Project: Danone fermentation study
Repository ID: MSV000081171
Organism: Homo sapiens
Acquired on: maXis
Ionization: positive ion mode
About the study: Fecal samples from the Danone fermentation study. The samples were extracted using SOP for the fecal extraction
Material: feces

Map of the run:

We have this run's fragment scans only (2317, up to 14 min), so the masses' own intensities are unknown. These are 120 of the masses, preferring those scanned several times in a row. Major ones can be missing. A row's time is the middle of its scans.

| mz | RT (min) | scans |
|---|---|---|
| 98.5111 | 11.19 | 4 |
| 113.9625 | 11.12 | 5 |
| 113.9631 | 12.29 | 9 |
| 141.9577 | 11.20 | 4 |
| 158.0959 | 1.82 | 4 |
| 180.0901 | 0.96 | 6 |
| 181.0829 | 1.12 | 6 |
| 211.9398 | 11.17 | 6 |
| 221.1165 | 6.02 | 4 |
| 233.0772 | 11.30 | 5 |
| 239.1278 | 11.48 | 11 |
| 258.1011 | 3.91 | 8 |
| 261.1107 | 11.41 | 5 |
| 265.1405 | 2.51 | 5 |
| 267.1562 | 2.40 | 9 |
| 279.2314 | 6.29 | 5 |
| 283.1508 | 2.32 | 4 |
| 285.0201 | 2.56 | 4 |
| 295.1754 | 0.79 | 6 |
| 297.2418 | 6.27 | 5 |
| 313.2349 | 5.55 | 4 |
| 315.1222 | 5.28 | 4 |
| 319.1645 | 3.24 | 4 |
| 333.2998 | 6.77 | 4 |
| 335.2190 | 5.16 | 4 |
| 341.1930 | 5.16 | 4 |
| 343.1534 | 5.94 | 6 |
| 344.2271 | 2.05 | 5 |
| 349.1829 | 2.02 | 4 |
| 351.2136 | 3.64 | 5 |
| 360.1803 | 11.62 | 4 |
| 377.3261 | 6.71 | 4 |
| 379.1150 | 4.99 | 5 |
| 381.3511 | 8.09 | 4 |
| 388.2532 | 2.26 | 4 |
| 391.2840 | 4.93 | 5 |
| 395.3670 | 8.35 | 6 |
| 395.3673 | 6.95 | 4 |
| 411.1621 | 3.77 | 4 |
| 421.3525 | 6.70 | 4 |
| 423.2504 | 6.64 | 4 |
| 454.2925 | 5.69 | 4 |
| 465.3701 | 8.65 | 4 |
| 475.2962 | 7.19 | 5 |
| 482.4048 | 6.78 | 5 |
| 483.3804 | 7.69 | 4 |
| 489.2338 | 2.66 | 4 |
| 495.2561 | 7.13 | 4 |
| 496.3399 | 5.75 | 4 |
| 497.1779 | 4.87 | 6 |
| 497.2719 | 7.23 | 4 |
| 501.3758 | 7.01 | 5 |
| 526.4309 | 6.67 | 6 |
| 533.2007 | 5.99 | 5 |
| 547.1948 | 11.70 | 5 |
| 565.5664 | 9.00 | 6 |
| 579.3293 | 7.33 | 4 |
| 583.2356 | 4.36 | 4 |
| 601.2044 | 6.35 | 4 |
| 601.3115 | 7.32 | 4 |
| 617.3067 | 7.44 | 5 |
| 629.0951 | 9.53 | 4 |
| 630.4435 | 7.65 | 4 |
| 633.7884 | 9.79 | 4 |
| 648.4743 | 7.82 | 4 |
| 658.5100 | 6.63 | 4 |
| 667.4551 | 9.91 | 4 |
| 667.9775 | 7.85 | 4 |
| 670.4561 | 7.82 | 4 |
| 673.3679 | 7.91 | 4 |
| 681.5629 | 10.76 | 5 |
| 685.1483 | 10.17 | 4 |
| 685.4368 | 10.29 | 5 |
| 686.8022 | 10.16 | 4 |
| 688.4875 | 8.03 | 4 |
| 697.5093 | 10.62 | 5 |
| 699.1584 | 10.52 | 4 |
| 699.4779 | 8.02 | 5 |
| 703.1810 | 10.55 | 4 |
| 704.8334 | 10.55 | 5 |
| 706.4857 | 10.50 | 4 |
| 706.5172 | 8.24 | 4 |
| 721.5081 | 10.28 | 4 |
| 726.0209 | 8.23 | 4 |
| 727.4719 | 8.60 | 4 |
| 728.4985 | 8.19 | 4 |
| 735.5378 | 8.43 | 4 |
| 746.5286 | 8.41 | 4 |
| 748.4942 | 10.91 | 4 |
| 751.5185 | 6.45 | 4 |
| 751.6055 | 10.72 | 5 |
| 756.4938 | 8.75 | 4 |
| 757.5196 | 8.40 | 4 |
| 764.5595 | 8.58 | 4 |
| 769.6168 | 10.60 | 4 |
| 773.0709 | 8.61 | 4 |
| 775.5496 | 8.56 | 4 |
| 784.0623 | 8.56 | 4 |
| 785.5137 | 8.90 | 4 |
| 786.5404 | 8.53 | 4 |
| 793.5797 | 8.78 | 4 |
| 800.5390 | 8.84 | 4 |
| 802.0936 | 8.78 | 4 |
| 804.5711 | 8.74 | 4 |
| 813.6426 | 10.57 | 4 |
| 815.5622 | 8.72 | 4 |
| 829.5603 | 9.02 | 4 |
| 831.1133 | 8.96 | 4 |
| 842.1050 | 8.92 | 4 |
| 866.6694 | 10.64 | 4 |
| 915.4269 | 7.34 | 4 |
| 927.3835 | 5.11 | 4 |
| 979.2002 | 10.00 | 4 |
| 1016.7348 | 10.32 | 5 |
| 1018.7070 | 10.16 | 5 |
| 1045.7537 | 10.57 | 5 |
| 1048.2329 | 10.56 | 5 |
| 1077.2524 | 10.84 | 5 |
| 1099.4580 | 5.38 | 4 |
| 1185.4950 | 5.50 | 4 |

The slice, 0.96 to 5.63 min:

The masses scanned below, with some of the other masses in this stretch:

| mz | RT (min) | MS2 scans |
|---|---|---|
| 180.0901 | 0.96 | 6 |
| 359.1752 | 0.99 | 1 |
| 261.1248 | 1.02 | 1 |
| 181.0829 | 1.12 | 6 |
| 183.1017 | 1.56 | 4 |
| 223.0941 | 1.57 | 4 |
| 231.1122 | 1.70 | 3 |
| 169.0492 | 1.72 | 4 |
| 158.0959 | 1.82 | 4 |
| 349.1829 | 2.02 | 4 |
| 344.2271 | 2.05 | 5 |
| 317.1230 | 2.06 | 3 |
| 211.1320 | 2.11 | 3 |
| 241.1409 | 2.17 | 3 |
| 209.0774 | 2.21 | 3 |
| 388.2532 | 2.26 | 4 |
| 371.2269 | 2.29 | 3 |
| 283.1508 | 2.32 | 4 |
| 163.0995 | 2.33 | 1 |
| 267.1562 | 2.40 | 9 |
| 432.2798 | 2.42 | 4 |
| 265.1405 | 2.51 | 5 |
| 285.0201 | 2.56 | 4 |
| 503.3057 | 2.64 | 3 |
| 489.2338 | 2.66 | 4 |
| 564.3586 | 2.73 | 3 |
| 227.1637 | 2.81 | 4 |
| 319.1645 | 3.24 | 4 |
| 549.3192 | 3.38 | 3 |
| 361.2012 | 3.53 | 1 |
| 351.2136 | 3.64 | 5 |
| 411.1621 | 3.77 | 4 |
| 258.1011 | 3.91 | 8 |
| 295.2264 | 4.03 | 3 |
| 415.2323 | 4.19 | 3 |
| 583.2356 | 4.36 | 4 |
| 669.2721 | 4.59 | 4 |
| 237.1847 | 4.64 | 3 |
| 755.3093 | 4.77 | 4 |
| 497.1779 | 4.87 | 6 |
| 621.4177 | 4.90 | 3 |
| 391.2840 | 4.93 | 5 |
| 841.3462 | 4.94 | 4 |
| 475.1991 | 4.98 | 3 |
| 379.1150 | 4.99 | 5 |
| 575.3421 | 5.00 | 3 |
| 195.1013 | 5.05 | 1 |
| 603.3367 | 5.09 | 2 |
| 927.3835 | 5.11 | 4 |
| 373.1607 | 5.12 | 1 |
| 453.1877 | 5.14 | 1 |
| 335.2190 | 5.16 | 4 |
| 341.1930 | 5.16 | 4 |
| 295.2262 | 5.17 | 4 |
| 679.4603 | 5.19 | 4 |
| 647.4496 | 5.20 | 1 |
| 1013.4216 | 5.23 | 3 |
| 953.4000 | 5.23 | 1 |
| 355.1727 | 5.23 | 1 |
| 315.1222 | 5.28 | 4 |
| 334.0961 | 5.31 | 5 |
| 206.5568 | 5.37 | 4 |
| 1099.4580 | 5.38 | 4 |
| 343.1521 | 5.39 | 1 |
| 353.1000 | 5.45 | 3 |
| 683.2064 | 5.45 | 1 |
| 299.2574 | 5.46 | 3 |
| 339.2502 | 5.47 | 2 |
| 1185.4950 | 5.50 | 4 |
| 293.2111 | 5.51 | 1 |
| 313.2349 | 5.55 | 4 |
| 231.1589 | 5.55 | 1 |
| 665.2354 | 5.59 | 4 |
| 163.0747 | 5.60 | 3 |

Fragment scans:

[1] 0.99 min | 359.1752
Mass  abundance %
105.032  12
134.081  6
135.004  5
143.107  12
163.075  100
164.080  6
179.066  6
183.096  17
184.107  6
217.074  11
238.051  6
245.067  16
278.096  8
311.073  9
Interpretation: Fragments with one fitting formula: 143.107 C8H15O2+, 134.081 C5H12NO3+. No formula scored well. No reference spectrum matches.

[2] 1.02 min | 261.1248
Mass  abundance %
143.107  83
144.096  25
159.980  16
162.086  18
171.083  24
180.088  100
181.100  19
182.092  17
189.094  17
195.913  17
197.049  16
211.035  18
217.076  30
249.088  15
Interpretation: Fragments with one fitting formula: 143.107 C8H15O2+. No formula scored well. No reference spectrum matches.

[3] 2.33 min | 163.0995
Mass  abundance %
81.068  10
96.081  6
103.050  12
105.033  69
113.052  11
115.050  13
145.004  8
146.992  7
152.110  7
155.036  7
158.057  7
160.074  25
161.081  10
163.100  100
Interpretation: Fragments with one fitting formula: 96.081 C6H10N+. No formula scored well. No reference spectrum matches.

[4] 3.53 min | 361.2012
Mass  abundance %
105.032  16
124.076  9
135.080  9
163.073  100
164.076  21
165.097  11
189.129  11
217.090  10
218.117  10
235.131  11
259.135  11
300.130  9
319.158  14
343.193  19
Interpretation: Tentative composition C21H29O5+. Some main peaks are unassigned, so the spectrum may be mixed.

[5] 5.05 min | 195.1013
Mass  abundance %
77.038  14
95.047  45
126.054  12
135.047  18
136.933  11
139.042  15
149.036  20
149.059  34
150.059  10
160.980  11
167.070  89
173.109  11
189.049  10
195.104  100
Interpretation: Losses from the precursor: C2H4 to 167.070, C2H6O to 149.059. Fragments with one fitting formula: 77.038 C6H5+. No formula scored well. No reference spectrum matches.

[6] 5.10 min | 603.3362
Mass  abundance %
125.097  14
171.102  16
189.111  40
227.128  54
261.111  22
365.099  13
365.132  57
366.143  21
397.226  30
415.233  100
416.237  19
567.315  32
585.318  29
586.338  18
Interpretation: The ion is C30H51O12+. This scan alone may not settle the call.

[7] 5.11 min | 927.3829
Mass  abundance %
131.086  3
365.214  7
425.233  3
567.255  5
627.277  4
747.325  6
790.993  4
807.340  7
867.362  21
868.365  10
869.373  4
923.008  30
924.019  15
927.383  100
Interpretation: Losses from the precursor: C2H4O2 to 867.362. Fragments with one fitting formula: 131.086 C10H11+. No formula scored well. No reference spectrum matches.

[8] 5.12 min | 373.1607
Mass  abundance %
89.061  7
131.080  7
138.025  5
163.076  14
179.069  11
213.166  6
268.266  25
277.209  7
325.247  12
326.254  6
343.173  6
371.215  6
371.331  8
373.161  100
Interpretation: Tentative composition C19H26NaO6+. This scan alone may not settle the call.

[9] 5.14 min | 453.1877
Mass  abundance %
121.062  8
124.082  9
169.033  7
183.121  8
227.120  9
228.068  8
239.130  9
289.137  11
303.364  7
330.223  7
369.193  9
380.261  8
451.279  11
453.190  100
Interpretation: Tentative composition C24H30NaO7+. Another ion of the same compound would help confirm this.

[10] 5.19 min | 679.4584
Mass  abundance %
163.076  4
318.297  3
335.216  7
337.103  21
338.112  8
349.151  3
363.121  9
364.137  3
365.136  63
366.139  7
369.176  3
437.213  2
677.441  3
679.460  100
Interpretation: Tentative composition C33H68NaO12+. Another ion of the same compound would help confirm this.

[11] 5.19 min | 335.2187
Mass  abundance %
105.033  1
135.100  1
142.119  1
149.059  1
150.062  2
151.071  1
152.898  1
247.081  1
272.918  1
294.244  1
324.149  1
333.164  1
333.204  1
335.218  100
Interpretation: Tentative composition C18H32NaO4+. This scan alone may not settle the call.

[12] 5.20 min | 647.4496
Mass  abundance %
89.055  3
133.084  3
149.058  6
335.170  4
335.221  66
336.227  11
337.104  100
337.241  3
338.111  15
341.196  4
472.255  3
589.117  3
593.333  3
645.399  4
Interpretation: The ion is C36H64NaO8+. This scan alone may not settle the call.

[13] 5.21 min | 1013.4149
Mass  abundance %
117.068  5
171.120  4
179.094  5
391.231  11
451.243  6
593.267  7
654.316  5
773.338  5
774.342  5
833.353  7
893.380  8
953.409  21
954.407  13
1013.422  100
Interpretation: Tentative composition C46H70NaO23+. This scan alone may not settle the call.
Peak assignments:
- 593.267 C23H45O17+
- 774.342 C38H55NaO15+•
- 833.353 C40H58NaO17+
- 1013.422 precursor

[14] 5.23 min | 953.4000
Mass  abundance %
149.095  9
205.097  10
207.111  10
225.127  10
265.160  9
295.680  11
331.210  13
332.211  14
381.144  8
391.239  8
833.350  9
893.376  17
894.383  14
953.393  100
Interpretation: Tentative composition C44H66NaO21+. This scan alone may not settle the call.
Peak assignments:
- 149.095 C10H13O+
- 225.127 C16H17O+
- 265.160 C19H21O+
- 893.376 C42H62NaO19+ (C2H4O2 lost)
- 953.393 precursor

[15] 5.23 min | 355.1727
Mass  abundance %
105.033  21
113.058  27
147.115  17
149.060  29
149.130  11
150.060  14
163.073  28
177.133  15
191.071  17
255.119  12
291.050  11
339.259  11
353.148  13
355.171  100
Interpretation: Tentative composition C16H28NaO7+.

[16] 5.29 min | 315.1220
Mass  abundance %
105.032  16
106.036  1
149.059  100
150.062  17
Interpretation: [M+H]+ of C18H18O5; best candidate, uncertain: Diethylene glycol dibenzoate, O=C(OCCOCCOC(=O)c1ccccc1)c1ccccc1.
Peak assignments:
- 149.059 C9H9O2+
Possible structures for C18H18O5 [M+H]+ (probability):
- 0.62 Diethylene glycol dibenzoate, O=C(OCCOCCOC(=O)c1ccccc1)c1ccccc1
- 0.38 something else

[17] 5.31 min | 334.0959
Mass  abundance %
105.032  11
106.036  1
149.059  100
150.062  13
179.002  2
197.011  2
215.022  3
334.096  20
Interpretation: No formula scored well. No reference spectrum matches.

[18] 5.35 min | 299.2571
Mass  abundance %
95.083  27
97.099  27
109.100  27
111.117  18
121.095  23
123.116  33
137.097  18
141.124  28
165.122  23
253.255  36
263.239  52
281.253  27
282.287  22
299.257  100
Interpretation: The ion is C18H35O3+.

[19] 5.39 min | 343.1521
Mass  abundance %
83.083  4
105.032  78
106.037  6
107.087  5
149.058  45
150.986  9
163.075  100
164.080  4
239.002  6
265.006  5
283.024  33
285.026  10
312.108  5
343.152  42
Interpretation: Tentative composition C19H20N4NaO+.

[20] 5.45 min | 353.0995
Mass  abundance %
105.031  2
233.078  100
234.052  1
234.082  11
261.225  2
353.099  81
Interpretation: Likely formula C18H18O6 ([M+Na]+, ion C18H18NaO6+).
Peak assignments:
- 233.078 C11H14NaO4+
- 353.099 precursor
Possible structures for C18H18O6 [M+Na]+ (probability):
- 0.22 O=C(OCCOCCOC(=O)c1ccccc1O)c1ccccc1 (in silico)
- 0.78 something else

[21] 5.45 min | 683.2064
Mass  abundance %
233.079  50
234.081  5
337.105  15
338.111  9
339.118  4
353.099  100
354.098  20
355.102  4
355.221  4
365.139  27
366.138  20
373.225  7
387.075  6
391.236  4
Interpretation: Tentative composition C36H36NaO12+. This scan alone may not settle the call.
Peak assignments:
- 233.079 C11H14NaO4+
- 339.118 C27H15+
- 353.099 C18H18NaO6+
- 365.139 C22H21O5+

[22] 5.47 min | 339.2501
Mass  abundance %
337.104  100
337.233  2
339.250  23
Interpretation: Tentative composition C18H36NaO4+. This scan alone may not settle the call. Some main peaks are unassigned, so the spectrum may be mixed.

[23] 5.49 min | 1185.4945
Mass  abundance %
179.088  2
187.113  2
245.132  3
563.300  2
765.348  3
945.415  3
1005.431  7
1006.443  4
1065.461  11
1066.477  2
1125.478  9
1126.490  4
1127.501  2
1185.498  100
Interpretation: Losses from the precursor: C6H12O6 to 1005.431. No formula scored well. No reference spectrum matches.

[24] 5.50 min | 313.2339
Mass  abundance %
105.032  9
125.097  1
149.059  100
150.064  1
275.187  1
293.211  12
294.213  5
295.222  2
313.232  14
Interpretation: Tentative composition C16H34NaO4+. Another ion of the same compound would help confirm this.

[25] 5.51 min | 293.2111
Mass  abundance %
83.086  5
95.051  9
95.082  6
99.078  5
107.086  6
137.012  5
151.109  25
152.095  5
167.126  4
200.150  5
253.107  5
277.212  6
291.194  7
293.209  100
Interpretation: Tentative composition C18H29O3+.

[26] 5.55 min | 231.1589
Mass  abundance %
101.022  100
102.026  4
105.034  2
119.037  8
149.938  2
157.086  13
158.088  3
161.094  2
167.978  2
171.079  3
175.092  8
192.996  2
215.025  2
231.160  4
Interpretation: The ion is C12H23O4+. This scan alone may not settle the call.

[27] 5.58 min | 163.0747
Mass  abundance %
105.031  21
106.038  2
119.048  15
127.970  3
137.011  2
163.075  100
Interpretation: The ion is C10H11O2+. This scan alone may not settle the call.

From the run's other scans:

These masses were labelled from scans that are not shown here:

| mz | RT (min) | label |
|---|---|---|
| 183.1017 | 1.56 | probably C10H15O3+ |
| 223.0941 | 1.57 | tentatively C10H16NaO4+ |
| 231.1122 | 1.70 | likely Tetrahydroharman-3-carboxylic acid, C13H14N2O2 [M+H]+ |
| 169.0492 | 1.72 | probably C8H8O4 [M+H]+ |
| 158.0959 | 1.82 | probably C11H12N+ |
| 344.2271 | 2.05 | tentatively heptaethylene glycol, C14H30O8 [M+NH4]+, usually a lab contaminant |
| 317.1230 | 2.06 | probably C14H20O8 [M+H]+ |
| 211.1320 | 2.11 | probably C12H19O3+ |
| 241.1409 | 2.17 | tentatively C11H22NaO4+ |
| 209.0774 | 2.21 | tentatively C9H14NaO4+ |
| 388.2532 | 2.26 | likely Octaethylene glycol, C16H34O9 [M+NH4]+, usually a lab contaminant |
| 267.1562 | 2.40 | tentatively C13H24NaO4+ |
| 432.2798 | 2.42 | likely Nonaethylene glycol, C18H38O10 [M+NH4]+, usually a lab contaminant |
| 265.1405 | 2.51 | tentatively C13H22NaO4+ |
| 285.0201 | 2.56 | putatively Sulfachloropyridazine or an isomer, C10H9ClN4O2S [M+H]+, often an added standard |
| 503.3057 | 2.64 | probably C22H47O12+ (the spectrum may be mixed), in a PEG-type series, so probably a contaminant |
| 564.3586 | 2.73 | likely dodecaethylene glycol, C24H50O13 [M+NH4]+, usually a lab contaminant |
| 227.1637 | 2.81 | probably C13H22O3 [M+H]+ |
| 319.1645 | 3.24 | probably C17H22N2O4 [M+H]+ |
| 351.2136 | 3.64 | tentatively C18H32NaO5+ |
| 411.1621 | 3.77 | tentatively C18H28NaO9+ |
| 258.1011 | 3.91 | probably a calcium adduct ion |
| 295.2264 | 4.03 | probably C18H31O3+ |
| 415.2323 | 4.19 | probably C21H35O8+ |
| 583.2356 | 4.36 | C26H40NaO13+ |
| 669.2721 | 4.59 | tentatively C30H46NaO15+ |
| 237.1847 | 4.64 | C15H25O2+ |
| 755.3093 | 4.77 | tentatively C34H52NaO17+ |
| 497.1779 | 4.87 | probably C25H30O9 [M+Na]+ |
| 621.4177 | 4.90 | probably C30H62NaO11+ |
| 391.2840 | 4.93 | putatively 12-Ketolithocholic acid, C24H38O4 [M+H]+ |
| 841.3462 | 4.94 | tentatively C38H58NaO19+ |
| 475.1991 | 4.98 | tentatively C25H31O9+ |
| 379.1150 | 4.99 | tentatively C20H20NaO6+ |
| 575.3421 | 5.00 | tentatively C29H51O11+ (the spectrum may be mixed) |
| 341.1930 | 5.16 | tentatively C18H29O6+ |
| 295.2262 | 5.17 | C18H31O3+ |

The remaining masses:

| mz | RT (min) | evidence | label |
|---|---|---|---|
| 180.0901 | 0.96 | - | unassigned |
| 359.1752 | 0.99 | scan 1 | unassigned |
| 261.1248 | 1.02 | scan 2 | unassigned |
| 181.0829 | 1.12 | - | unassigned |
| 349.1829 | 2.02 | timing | probably [M+Na]+ of the molecule that gives 344.2271 (tentatively heptaethylene glycol), usually a lab contaminant |
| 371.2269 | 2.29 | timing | probably [M+H]+ of the molecule that gives 388.2532 (likely Octaethylene glycol), usually a lab contaminant |
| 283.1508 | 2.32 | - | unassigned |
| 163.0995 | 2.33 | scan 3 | unassigned |
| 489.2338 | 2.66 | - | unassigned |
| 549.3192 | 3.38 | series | probably a PEG-type polymer or detergent, one of a series with steps of C2H4O |
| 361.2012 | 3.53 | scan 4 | tentatively C21H29O5+ (the spectrum may be mixed) |
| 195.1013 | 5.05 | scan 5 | unassigned |
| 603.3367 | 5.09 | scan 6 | probably C30H51O12+ |
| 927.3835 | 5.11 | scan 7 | unassigned |
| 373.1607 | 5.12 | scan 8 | tentatively C19H26NaO6+ |
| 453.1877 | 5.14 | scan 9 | tentatively C24H30NaO7+ |
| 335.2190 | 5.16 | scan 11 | tentatively C18H32NaO4+ |
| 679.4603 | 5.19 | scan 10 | tentatively C33H68NaO12+ |
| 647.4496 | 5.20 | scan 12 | probably C36H64NaO8+ |
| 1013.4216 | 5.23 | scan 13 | tentatively C46H70NaO23+ |
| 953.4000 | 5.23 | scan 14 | tentatively C44H66NaO21+ |
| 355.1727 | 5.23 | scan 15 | tentatively C16H28NaO7+ |
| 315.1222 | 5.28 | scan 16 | tentatively Diethylene glycol dibenzoate, C18H18O5 [M+H]+, usually a lab contaminant |
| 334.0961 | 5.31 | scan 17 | unassigned |
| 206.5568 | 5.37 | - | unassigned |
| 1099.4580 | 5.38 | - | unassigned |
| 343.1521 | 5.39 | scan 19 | tentatively C19H20N4NaO+ |
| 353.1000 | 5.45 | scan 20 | probably C18H18O6 [M+Na]+ |
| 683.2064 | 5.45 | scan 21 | tentatively C36H36NaO12+ |
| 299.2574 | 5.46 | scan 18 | probably C18H35O3+ |
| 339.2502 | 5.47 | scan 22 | tentatively C18H36NaO4+ (the spectrum may be mixed) |
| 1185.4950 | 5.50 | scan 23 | unassigned |
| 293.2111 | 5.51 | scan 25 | tentatively C18H29O3+ |
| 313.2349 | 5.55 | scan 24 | tentatively C16H34NaO4+ |
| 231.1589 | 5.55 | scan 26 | probably C12H23O4+ |
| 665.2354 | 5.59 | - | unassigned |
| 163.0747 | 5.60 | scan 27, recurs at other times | probably C10H11O2+ (perhaps background, or a peak's tail) |

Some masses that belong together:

- At 2.05 min, 2 masses probably come from one molecule, tentatively heptaethylene glycol (C14H30O8), usually a lab contaminant: 344.2271 [M+NH4]+ and 349.1829 [M+Na]+.
- At 2.26 min, 2 masses probably come from one molecule, likely Octaethylene glycol (C16H34O9), usually a lab contaminant: 388.2532 [M+NH4]+ and 371.2269 [M+H]+.